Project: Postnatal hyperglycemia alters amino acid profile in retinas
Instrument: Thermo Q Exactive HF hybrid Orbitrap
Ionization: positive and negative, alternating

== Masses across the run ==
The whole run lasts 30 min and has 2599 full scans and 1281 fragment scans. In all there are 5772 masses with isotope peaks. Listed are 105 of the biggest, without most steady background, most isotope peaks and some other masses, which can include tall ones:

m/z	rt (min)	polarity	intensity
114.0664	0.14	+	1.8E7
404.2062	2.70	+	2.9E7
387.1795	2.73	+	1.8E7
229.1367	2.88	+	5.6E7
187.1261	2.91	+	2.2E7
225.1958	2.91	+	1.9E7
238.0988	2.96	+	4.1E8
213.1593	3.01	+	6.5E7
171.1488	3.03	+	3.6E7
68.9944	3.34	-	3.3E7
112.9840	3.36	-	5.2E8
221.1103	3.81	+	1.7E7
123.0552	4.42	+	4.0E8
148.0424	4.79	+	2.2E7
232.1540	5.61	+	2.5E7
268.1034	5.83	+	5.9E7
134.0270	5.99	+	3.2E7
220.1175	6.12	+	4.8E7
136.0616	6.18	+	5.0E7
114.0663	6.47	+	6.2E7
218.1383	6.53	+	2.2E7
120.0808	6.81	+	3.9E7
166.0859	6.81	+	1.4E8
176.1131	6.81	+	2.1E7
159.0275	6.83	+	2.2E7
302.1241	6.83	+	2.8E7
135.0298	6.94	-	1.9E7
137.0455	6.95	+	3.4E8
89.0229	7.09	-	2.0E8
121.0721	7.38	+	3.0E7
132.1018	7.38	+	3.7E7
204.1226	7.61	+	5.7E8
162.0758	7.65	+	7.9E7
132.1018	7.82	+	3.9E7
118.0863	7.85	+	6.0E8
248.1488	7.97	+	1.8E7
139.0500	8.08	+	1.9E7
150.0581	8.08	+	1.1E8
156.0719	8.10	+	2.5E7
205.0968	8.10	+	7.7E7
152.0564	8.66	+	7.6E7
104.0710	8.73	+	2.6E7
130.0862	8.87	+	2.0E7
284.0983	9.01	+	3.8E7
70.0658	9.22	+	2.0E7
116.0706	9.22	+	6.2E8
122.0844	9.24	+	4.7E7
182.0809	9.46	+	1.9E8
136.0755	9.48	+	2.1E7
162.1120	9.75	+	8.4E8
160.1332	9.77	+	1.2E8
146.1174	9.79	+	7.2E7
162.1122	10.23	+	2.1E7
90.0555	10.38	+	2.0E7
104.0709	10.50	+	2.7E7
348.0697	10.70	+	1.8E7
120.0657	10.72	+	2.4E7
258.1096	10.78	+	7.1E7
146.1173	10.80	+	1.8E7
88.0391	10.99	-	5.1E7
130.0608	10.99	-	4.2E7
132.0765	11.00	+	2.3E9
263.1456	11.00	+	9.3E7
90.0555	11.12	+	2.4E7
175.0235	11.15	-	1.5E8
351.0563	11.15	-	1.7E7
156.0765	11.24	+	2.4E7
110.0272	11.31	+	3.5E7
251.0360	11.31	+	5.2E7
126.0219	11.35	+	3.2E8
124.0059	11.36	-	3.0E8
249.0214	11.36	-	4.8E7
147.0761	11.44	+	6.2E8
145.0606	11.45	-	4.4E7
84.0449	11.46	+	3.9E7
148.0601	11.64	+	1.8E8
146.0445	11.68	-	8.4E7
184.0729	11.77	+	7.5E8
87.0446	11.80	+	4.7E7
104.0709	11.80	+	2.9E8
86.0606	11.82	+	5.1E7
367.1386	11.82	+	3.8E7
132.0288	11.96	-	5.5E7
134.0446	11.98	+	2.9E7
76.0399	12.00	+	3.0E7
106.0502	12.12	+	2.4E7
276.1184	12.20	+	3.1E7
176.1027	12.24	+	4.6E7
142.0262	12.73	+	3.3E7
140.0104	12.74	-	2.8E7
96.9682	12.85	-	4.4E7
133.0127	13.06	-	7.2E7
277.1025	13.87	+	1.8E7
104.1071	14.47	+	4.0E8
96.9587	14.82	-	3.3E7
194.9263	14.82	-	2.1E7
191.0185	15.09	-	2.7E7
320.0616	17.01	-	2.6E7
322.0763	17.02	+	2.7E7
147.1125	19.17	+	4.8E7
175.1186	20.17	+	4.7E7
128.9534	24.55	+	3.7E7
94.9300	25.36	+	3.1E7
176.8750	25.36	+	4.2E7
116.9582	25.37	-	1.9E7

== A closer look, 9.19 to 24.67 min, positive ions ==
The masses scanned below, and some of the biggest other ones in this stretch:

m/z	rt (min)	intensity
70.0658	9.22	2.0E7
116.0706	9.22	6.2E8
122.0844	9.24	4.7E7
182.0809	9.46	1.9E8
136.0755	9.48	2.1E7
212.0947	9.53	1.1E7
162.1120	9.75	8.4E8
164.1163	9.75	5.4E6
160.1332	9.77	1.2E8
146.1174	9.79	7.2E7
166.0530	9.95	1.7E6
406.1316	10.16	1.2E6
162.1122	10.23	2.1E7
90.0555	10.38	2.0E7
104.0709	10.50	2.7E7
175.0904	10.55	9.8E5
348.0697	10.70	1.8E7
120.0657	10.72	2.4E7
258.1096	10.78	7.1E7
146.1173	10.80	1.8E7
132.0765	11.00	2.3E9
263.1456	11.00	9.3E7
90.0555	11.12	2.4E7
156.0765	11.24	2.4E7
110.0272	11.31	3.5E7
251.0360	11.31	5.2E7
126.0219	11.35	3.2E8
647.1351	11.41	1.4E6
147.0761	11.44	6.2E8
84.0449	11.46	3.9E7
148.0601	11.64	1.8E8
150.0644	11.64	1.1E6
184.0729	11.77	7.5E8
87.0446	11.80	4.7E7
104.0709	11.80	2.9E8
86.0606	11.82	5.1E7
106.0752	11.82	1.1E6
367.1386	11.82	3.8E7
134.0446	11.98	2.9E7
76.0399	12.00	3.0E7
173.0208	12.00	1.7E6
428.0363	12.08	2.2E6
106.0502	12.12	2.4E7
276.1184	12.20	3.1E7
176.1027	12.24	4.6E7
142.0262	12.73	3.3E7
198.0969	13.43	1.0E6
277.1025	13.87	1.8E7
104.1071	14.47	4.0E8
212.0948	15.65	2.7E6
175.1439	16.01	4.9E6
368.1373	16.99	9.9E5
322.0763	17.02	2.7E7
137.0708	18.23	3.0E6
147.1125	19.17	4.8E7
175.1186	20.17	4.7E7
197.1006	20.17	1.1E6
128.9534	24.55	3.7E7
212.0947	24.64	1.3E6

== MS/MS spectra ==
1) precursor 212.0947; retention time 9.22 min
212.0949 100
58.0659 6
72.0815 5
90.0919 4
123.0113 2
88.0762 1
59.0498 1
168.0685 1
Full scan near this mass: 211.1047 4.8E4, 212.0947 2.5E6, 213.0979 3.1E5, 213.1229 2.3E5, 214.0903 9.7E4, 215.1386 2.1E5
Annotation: The ion is C7H18NO4S+. Likely class: Organic sulfonic acids and derivatives.
Fragment ions: 212.0949 C7H18NO4S+ (precursor); 168.0685 C5H14NO3S+ (C2H4O lost); 123.0113 C3H7O3S+ (C4H11NO lost); 90.0919 C4H12NO+; 88.0762 C4H10NO+; 72.0815 C4H10N+; 59.0498 C3H7O+; 58.0659 C3H8N+

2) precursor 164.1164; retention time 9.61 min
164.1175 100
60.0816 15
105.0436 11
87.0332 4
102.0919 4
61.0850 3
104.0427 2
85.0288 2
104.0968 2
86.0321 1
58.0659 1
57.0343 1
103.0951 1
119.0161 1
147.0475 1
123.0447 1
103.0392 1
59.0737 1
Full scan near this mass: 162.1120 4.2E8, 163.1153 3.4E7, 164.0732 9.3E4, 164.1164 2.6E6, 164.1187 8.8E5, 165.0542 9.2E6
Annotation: Precursor loses C3H9N to 105.0436, C2H4O2 to 104.0968. Fragments with one fitting formula: 102.0919 C5H12NO+.

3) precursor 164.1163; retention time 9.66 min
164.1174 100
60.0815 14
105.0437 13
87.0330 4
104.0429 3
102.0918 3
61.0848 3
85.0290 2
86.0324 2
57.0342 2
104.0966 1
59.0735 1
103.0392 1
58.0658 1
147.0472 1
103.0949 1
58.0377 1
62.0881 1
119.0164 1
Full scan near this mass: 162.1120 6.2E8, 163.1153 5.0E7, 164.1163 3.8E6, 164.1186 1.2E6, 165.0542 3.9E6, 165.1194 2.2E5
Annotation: Precursor loses C3H9N to 105.0437, C2H4O2 to 104.0966. Fragments with one fitting formula: 102.0918 C5H12NO+.

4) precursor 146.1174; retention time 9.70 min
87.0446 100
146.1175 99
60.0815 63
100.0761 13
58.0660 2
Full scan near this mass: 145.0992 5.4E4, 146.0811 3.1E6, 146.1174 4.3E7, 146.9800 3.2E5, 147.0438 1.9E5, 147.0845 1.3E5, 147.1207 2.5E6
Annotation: [M]+ of C7H16NO2; best candidate, uncertain: Deoxycarnitine, C[N+](C)(C)CCCC(=O)O.
Candidates for C7H16NO2 [M]+, with the chance of each: 0.61 Deoxycarnitine, C[N+](C)(C)CCCC(=O)O; 0.10 Acetylcholine, CC(=O)OCC[N+](C)(C)C; 0.29 other
Fragment ions: 146.1175 C7H16NO2+ (precursor); 100.0761 C5H10NO+ (C2H6O lost); 87.0446 C4H7O2+ (C3H9N lost); 60.0815 C3H10N+ (C4H6O2 lost)

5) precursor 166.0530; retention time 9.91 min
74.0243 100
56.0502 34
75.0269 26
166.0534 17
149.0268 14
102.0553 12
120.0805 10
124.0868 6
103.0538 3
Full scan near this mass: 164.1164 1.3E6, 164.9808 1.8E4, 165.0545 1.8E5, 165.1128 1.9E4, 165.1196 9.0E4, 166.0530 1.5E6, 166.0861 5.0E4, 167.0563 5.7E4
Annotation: [M+H]+ of C5H11NO3S, probably Methionine sulfoxide, C[S+]([O-])CCC(N)C(=O)O. Likely class: Carboxylic acids and derivatives.
Candidates for C5H11NO3S [M+H]+, with the chance of each: 0.86 Methionine sulfoxide, C[S+]([O-])CCC(N)C(=O)O; 0.14 other
Fragment ions: 166.0534 C5H12NO3S+ (precursor); 149.0268 C5H9O3S+ (NH3 lost); 102.0553 C4H8NO2+ from *CCC(N)C(=O)O; 74.0243 C2H4NO2+ (C3H8OS lost); 56.0502 C3H6N+

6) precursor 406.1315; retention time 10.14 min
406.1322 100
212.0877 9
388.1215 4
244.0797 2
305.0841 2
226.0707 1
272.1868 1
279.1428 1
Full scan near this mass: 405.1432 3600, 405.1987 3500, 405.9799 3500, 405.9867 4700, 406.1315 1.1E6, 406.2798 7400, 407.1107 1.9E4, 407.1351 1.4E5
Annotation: The ion is C14H25NNaO11+. This scan alone may not settle the call.

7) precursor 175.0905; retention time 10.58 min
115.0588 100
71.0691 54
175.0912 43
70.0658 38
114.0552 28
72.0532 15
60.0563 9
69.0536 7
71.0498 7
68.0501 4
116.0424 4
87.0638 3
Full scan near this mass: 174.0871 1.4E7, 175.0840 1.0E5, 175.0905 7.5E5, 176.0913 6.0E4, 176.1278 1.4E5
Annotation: The ion is C6H12N3O3+. The selected precursor is its M+1 isotope peak.

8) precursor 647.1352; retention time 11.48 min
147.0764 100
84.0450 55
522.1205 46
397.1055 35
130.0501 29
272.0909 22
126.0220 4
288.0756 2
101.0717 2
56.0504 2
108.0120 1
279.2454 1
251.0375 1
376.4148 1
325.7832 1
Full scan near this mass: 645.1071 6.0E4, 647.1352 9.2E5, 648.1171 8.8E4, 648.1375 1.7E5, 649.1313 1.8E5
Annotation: Fragments with one fitting formula: 147.0764 C5H11N2O3+, 130.0501 C5H8NO3+, 84.0450 C4H6NO+. Commonly read as 84.0450 (glutamate or glutamine fragment), though other structures fit.

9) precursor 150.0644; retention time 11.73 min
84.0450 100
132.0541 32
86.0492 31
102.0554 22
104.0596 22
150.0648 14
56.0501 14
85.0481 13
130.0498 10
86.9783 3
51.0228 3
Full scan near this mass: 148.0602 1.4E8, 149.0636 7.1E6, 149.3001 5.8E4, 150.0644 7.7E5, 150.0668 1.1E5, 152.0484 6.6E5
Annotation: Precursor loses H2O to 132.0541, CH2O2 to 104.0596, CH2O2 + H2O to 86.0492. Fragments with one fitting formula: 102.0554 C4H8NO2+, 84.0450 C4H6NO+, 56.0501 C3H6N+. Commonly read as 84.0450 (glutamate or glutamine fragment), though other structures fit.

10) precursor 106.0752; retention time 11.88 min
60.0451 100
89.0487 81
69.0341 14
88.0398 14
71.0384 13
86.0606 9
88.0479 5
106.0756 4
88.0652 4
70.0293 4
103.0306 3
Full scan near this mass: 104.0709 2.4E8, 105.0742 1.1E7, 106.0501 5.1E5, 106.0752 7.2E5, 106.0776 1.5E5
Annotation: Precursor loses NH3 to 89.0487, H2O + NH3 to 71.0384.

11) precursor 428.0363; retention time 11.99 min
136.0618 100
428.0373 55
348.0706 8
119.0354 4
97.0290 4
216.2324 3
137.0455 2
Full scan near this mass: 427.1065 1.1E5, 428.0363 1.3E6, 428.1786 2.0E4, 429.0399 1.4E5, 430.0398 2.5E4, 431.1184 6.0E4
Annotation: [M+H]+ of C10H15N5O10P2; best candidate, uncertain: Adenosine 5'-diphosphate, Nc1ncnc2c1ncn2C1OC(COP(=O)(O)OP(=O)(O)O)C(O)C1O. Likely class: Purine nucleotides.
Candidates for C10H15N5O10P2 [M+H]+, with the chance of each: 0.69 Adenosine 5'-diphosphate, Nc1ncnc2c1ncn2C1OC(COP(=O)(O)OP(=O)(O)O)C(O)C1O; 0.05 Adenosine 3',5'-diphosphate, Nc1ncnc2c1ncn2C1OC(COP(=O)(O)O)C(OP(=O)(O)O)C1O; 0.26 other
Fragment ions: 428.0373 C10H16N5O10P2+ (precursor); 348.0706 C10H15N5O7P+ (HPO3 lost); 136.0618 C5H6N5+; 119.0354 C5H3N4+

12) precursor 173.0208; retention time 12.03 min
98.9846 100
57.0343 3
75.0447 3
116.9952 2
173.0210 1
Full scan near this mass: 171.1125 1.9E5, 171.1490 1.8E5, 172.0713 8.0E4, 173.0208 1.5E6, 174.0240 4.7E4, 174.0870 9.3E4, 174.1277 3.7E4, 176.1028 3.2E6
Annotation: [M+H]+ of C3H9O6P; best candidate, uncertain: Glycerol 3-phosphate, O=P(O)(O)OCC(O)CO.
Candidates for C3H9O6P [M+H]+, with the chance of each: 0.52 Glycerol 3-phosphate, O=P(O)(O)OCC(O)CO; 0.13 Glycerol 2-phosphate, O=P(O)(O)OC(CO)CO; 0.35 other
Fragment ions: 173.0210 C3H10O6P+ (precursor); 98.9846 H4O4P+ (C3H6O2 lost)

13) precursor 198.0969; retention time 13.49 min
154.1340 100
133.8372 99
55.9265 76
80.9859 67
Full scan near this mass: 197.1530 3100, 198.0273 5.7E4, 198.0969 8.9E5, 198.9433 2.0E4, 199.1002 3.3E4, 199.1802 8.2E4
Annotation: Best ion formula, uncertain: C6H16NO6+. Some main peaks are unassigned, so the spectrum may be mixed.

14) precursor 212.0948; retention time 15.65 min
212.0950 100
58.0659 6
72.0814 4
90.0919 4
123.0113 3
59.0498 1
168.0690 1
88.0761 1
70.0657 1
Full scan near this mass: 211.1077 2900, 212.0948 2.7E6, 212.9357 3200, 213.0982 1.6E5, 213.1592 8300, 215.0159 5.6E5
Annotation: The ion is C7H18NO4S+.
Fragment ions: 212.0950 C7H18NO4S+ (precursor); 168.0690 C5H14NO3S+ (C2H4O lost); 123.0113 C3H7O3S+ (C4H11NO lost); 90.0919 C4H12NO+; 88.0761 C4H10NO+; 72.0814 C4H10N+; 70.0657 C4H8N+; 59.0498 C3H7O+; 58.0659 C3H8N+

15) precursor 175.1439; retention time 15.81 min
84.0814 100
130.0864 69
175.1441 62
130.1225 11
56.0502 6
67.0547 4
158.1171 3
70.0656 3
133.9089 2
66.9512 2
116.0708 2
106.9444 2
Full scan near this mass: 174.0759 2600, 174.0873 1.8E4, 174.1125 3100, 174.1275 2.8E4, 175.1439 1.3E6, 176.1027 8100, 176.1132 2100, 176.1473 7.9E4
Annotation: [M+H]+ of C8H18N2O2, probably N6,N6-Dimethyllysine, CN(C)CCCCC(N)C(=O)O.
Candidates for C8H18N2O2 [M+H]+, with the chance of each: 0.79 N6,N6-Dimethyllysine, CN(C)CCCCC(N)C(=O)O; 0.21 other
Fragment ions: 175.1441 C8H19N2O2+ (precursor); 130.1225 C7H16NO+ (CH3NO lost); 130.0864 C6H12NO2+ (C2H7N lost); 84.0814 C5H10N+ (C3H9NO2 lost); 67.0547 C5H7+; 56.0502 C3H6N+

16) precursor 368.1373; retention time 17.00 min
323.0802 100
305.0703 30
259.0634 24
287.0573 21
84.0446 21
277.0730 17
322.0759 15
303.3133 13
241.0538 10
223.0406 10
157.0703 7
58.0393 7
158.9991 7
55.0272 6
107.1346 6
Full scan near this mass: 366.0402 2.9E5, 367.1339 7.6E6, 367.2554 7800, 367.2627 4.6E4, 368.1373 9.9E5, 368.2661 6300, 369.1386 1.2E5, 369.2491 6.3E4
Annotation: Best ion formula, uncertain: C13H23N2O10+. The selected precursor is its M+1 isotope peak.

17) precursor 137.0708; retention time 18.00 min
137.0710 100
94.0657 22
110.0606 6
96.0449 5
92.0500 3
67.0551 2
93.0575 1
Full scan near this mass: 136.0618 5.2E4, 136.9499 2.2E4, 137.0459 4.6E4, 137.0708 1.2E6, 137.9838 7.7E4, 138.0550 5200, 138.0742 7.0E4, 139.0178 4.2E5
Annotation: [M]+ of C7H9N2O, probably 1-Methylnicotinamide, C[n+]1cccc(C(N)=O)c1.
Candidates for C7H9N2O [M]+, with the chance of each: 0.89 1-Methylnicotinamide, C[n+]1cccc(C(N)=O)c1; 0.11 other
Fragment ions: 137.0710 C7H9N2O+ (precursor); 110.0606 C6H8NO+ (HCN lost); 96.0449 C5H6NO+ (C2H3N lost); 94.0657 C6H8N+ (HNCO lost); 92.0500 C6H6N+ (CH3NO lost); 67.0551 C5H7+ (C2H2N2O lost)

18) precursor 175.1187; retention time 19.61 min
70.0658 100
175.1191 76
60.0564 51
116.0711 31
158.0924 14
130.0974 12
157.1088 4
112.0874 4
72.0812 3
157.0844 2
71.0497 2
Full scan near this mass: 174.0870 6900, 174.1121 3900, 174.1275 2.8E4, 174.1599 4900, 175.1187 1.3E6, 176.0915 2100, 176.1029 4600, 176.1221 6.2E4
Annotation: Tentatively Arginine, NC(N)=NCCCC(N)C(=O)O or a related isomer (C6H14N4O2, [M+H]+).
Candidates for C6H14N4O2 [M+H]+, with the chance of each: 0.35 Arginine, NC(N)=NCCCC(N)C(=O)O; 0.65 other
Fragment ions: 175.1191 C6H15N4O2+ (precursor); 158.0924 C6H12N3O2+ (NH3 lost); 157.1088 C6H13N4O+ (H2O lost); 130.0974 C5H12N3O+ (CH3NO lost); 116.0711 C5H10NO2+ (CH5N3 lost); 112.0874 C5H10N3+ (CH5NO2 lost); 70.0658 C4H8N+

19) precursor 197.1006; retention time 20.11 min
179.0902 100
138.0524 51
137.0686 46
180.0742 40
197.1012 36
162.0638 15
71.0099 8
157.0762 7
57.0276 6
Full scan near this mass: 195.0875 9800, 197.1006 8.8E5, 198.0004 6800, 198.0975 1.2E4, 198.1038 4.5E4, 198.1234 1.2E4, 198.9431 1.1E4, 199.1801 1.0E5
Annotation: This mass peaks at the same time as that of scan 18, and the two masses fit one molecule, C6H14N4O2, as [M+H]+ there and [M+Na]+ here. Neutral formula C6H14N4O2 ([M+Na]+); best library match Arginine, SMILES N=C(N)NCCCC(N)C(=O)O.
Fragment ions: 197.1012 C6H14N4NaO2+ (precursor); 180.0742 C6H11N3NaO2+ (NH3 lost); 179.0902 C6H12N4NaO+ (H2O lost); 138.0524 C5H9NNaO2+ (CH5N3 lost); 137.0686 C5H10N2NaO+ (CH4N2O lost)

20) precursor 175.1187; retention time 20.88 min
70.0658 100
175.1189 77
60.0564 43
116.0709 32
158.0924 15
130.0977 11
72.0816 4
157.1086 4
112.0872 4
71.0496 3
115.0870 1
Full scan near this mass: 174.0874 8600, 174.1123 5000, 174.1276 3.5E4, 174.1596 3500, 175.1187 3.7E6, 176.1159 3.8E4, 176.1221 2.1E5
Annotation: This mass peaks at the same time as that of scan 19, and the two masses fit one molecule, C6H14N4O2, as [M+Na]+ there and [M+H]+ here. Tentatively Arginine, NC(N)=NCCCC(N)C(=O)O or a related isomer (C6H14N4O2, [M+H]+). Likely class: Carboxylic acids and derivatives.
Candidates for C6H14N4O2 [M+H]+, with the chance of each: 0.38 Arginine, NC(N)=NCCCC(N)C(=O)O; 0.62 other
Fragment ions: 175.1189 C6H15N4O2+ (precursor); 158.0924 C6H12N3O2+ (NH3 lost); 157.1086 C6H13N4O+ (H2O lost); 130.0977 C5H12N3O+ (CH3NO lost); 116.0709 C5H10NO2+ (CH5N3 lost); 112.0872 C5H10N3+ (CH5NO2 lost); 72.0816 C4H10N+; 70.0658 C4H8N+

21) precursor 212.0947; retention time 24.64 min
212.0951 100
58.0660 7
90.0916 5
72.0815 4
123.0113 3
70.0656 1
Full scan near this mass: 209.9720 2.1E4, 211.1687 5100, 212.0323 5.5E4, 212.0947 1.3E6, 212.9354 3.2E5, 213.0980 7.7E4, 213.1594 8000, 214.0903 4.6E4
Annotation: Tentatively C[N+](C)(CCO)CCCS(=O)(=O)[O-] or a related isomer (C7H17NO4S, [M+H]+).
Candidates for C7H17NO4S [M+H]+, with the chance of each: 0.41 C[N+](C)(CCO)CCCS(=O)(=O)[O-]; 0.59 other
Fragment ions: 212.0951 C7H18NO4S+ (precursor); 123.0113 C3H7O3S+ (C4H11NO lost); 90.0916 C4H12NO+; 72.0815 C4H10N+; 70.0656 C4H8N+; 58.0660 C3H8N+

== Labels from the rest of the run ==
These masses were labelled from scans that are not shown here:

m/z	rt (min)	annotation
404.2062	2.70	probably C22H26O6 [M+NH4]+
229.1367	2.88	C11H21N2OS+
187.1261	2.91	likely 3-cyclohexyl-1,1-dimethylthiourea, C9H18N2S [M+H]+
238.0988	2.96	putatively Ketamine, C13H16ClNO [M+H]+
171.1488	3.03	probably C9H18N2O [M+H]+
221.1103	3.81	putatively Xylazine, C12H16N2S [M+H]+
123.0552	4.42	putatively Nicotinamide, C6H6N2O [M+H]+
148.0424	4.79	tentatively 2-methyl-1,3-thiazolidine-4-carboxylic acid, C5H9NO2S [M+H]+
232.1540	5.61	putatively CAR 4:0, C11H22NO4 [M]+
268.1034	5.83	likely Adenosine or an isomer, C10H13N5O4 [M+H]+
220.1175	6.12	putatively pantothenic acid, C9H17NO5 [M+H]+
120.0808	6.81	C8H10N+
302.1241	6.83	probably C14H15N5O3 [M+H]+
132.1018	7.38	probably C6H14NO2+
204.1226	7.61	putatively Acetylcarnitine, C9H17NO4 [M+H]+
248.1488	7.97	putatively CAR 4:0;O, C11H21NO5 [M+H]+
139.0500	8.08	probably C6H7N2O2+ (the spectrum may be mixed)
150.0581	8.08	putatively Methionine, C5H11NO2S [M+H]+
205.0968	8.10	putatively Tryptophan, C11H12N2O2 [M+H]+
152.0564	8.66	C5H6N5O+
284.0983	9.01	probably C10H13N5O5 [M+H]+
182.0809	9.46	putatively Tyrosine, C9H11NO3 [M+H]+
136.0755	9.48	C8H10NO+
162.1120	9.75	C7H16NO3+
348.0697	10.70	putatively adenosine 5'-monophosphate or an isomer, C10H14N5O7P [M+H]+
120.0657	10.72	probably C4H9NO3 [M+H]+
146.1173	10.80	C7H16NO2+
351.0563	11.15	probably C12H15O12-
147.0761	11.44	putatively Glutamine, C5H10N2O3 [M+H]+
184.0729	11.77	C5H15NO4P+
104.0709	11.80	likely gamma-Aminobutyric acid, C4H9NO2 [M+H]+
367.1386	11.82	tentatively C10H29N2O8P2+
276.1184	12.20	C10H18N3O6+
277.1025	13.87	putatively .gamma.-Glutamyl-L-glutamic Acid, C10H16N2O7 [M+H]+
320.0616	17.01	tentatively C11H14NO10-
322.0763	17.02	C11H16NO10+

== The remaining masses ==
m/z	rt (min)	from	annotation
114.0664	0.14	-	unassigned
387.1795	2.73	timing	probably [M+H]+ of the molecule that gives 404.2062 (C22H26O6)
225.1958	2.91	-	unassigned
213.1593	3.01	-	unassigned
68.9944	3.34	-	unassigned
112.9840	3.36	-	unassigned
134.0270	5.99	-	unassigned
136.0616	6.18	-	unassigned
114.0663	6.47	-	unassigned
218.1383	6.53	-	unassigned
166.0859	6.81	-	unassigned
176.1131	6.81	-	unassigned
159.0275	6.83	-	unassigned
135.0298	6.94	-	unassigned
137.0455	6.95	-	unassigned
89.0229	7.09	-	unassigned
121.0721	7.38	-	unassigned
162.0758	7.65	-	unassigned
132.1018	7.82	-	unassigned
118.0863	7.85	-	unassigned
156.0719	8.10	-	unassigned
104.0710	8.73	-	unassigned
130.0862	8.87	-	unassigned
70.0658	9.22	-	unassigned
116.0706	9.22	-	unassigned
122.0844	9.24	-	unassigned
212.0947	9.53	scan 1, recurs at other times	C7H18NO4S+ (perhaps background, or a peak's tail)
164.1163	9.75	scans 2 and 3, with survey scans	probably an isotope peak of 162.1120
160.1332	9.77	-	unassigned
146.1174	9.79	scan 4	tentatively Deoxycarnitine, C7H16NO2 [M]+
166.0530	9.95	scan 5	likely Methionine sulfoxide, C5H11NO3S [M+H]+
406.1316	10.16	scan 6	probably C14H25NNaO11+
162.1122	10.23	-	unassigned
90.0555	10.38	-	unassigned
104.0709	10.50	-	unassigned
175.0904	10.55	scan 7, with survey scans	probably an isotope peak of 174.0871
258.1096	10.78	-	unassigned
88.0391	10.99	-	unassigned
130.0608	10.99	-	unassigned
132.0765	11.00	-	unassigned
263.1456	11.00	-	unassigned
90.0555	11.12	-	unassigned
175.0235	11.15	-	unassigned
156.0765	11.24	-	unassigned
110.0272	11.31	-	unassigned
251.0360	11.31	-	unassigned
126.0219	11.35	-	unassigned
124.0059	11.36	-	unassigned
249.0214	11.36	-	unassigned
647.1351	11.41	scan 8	unassigned
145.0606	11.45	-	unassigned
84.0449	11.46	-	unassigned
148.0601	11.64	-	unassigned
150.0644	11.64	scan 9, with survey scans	probably an isotope peak of 148.0601
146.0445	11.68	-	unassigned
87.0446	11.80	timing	probably [M+H-NH3]+ of the molecule that gives 104.0709 (likely gamma-Aminobutyric acid)
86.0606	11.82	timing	probably [M+H-H2O]+ of the molecule that gives 104.0709 (likely gamma-Aminobutyric acid)
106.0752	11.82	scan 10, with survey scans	probably an isotope peak of 104.0709
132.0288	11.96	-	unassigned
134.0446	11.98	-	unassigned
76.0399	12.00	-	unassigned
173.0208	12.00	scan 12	tentatively Glycerol 3-phosphate, C3H9O6P [M+H]+
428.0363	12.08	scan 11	tentatively Adenosine 5'-diphosphate, C10H15N5O10P2 [M+H]+
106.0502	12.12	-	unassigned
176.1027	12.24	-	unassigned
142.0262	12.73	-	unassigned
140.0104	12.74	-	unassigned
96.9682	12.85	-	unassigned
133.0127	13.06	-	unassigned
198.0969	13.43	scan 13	tentatively C6H16NO6+ (the spectrum may be mixed)
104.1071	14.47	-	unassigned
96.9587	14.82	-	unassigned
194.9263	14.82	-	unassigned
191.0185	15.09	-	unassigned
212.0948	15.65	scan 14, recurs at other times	C7H18NO4S+ (perhaps background, or a peak's tail)
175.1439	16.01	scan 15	likely N6,N6-Dimethyllysine, C8H18N2O2 [M+H]+
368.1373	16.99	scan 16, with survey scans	probably an isotope peak of 367.1339
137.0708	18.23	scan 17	likely 1-Methylnicotinamide, C7H9N2O [M]+
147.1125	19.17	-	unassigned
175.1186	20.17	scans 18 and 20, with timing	probably [M+H]+ of the molecule that gives 197.1006 (putatively Arginine)
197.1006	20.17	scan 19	putatively Arginine, C6H14N4O2 [M+Na]+
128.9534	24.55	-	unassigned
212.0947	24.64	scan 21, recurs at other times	tentatively C[N+](C)(CCO)CCCS(=O)(=O)[O-] or an isomer, C7H17NO4S [M+H]+, usually a lab contaminant (perhaps background, or a peak's tail)
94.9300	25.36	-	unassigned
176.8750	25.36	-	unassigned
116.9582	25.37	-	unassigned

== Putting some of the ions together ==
- At 2.70 min, 2 masses probably come from one molecule, C22H26O6: 404.2062 [M+NH4]+ and 387.1795 [M+H]+.
- At 11.80 min, 3 masses probably come from one molecule, likely gamma-Aminobutyric acid (C4H9NO2): 104.0709 [M+H]+, 86.0606 [M+H-H2O]+ and 87.0446 [M+H-NH3]+.
- At 20.17 min, 2 masses probably come from one molecule, putatively Arginine (C6H14N4O2): 197.1006 [M+Na]+ and 175.1186 [M+H]+.